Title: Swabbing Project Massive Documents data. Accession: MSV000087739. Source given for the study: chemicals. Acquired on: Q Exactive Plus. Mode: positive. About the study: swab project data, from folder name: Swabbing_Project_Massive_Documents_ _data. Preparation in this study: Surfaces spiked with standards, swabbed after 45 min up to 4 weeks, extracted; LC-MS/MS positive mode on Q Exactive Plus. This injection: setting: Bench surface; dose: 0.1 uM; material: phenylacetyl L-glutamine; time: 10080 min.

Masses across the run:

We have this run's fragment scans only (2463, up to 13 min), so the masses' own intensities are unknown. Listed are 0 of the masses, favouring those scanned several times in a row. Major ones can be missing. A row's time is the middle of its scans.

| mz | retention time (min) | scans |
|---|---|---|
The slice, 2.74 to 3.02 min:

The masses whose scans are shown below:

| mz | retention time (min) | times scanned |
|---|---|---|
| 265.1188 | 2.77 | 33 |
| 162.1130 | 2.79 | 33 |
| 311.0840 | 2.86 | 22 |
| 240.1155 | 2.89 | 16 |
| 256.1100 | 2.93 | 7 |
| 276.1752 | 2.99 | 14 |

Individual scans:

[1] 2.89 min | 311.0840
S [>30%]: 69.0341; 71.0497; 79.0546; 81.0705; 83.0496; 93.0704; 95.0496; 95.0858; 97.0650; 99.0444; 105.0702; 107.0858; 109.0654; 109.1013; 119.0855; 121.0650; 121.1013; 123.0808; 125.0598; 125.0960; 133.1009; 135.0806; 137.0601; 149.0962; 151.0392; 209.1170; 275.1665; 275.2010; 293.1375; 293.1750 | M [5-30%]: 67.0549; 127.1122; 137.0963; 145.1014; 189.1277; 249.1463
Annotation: By mass alone: 145.1014 C11H13+, 119.0855 C9H11+, 109.1013 C8H13+, 109.0654 C7H9O+, 107.0858 C8H11+, 105.0702 C8H9+, 95.0858 C7H11+, 93.0704 C7H9+, 81.0705 C6H9+, 79.0546 C6H7+, 71.0497 C4H7O+, 69.0341 C4H5O+, 67.0549 C5H7+.

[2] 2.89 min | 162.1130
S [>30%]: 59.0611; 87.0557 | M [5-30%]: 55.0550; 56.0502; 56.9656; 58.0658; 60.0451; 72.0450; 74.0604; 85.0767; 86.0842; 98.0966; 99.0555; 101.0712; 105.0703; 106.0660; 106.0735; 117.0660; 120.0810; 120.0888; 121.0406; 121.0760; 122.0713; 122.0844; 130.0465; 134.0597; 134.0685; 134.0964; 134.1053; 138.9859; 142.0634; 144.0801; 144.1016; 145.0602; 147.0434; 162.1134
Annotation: Ion formula probably C7H16NO3+. Much of the strong signal is not assigned to this ion.

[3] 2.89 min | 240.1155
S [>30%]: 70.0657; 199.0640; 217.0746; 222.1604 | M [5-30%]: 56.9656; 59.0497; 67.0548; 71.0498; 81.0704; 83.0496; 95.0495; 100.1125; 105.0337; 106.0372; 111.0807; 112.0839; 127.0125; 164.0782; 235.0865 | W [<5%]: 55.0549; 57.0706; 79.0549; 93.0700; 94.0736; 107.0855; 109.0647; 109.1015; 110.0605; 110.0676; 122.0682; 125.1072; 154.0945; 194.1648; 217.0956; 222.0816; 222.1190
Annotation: By mass alone: 100.1125 C6H14N+, 81.0704 C6H9+, 71.0498 C4H7O+, 70.0657 C4H8N+, 67.0548 C5H7+, 59.0497 C3H7O+. Commonly read as 70.0657 (proline immonium), though other structures fit.

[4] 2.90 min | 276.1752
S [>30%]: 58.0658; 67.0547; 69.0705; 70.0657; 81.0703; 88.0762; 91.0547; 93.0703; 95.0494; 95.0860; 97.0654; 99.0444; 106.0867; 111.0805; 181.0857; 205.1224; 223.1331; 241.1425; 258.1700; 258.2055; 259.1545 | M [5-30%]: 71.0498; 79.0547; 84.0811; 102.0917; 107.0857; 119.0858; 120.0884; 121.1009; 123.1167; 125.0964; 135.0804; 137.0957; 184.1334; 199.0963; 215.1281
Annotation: By mass alone: 123.1167 C9H15+, 119.0858 C9H11+, 106.0867 C4H12NO2+, 97.0654 C6H9O+, 95.0860 C7H11+, 93.0703 C7H9+, 91.0547 C7H7+, 88.0762 C4H10NO+, 84.0811 C5H10N+, 81.0703 C6H9+, 79.0547 C6H7+, 71.0498 C4H7O+, 70.0657 C4H8N+, 69.0705 C5H9+, 67.0547 C5H7+, 58.0658 C3H8N+. Commonly read as 91.0547 (benzyl or tropylium), 84.0811 (lysine or pipecolate immonium), 70.0657 (proline immonium), though other structures fit.

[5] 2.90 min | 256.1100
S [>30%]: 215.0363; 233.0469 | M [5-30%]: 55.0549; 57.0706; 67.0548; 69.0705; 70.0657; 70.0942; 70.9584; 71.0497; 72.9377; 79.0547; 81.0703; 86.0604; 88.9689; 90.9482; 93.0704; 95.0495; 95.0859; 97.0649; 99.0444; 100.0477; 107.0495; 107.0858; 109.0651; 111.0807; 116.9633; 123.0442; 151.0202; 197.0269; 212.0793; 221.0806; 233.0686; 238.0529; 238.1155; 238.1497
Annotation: Likely iron adduct ion: FeC10H25O2Na+.

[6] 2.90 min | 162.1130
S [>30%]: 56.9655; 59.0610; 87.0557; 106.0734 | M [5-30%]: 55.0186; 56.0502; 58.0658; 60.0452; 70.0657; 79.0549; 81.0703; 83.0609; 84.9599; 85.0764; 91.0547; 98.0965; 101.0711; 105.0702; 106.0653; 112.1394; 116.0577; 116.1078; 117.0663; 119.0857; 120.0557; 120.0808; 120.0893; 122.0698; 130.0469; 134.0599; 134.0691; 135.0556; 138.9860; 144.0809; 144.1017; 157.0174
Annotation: Ion formula probably C7H16NO3+. Much of the strong signal is not assigned to this ion.

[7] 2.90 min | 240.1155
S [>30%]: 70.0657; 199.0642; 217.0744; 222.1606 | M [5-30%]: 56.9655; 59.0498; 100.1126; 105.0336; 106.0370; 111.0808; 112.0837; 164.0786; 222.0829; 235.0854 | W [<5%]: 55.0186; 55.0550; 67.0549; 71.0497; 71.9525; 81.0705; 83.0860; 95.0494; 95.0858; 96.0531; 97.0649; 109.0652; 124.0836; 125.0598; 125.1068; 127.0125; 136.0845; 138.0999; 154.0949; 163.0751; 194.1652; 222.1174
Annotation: By mass alone: 100.1126 C6H14N+, 70.0657 C4H8N+, 59.0498 C3H7O+. Commonly read as 70.0657 (proline immonium), though other structures fit.

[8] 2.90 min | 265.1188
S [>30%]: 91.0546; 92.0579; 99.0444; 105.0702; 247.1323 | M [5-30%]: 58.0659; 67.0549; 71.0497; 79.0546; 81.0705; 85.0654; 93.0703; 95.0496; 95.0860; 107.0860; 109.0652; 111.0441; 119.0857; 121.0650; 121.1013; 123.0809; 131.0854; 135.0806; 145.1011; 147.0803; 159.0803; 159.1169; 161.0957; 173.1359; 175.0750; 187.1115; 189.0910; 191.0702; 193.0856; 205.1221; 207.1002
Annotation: Likely formula C13H16N2O4 ([M+H]+, ion C13H17N2O4+).
Peak assignments:
m/z 193.0856 C11H13O3+ (loss of C2H4N2O)
m/z 191.0702 C11H11O3+ (loss of C2H6N2O)
m/z 189.0910 C12H13O2+ (loss of CH4N2O2)
m/z 175.0750 C11H11O2+ (loss of C2H6N2O2)
m/z 161.0957 C11H13O+ (loss of C2H4N2O3)
m/z 159.1169 C12H15+ (loss of CH2N2O4)
m/z 159.0803 C11H11O+ (loss of C2H6N2O3)
m/z 147.0803 C10H11O+ (loss of C3H6N2O3)
m/z 145.1011 C11H13+ (loss of C2H4N2O4)
m/z 135.0806 C9H11O+ (loss of C4H6N2O3)
m/z 131.0854 C10H11+ (loss of C3H6N2O4)
m/z 123.0809 C8H11O+ (loss of C5H6N2O3)
m/z 121.0650 C8H9O+ (loss of C5H8N2O3)
m/z 119.0857 C9H11+ (loss of C4H6N2O4)
m/z 111.0441 C6H7O2+ (loss of C7H10N2O2)
m/z 109.0652 C7H9O+ (loss of C6H8N2O3)
m/z 107.0860 C8H11+ (loss of C5H6N2O4)
m/z 105.0702 C8H9+ (loss of C5H8N2O4)
m/z 99.0444 C5H7O2+ (loss of C8H10N2O2)
m/z 95.0860 C7H11+ (loss of C6H6N2O4)
m/z 95.0496 C6H7O+ (loss of C7H10N2O3)
m/z 93.0703 C7H9+ (loss of C6H8N2O4)
m/z 91.0546 C7H7+ (loss of C6H10N2O4)
m/z 85.0654 C5H9O+ (loss of C8H8N2O3)
m/z 81.0705 C6H9+ (loss of C7H8N2O4)
m/z 79.0546 C6H7+ (loss of C7H10N2O4)
m/z 71.0497 C4H7O+ (loss of C9H10N2O3)
m/z 67.0549 C5H7+ (loss of C8H10N2O4)
m/z 58.0659 C3H8N+

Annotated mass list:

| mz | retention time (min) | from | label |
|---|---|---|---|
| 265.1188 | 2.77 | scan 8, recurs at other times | probably C13H16N2O4 [M+H]+ (perhaps background, or a peak's tail) |
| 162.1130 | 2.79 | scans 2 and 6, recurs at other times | tentatively C7H16NO3+ (the spectrum may be mixed) (perhaps background, or a peak's tail) |
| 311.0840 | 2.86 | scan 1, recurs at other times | not assigned (perhaps background, or a peak's tail) |
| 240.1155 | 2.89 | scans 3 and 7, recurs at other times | not assigned (perhaps background, or a peak's tail) |
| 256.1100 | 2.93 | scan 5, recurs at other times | probably an iron adduct ion (perhaps background, or a peak's tail) |
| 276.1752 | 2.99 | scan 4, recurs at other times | not assigned (perhaps background, or a peak's tail) |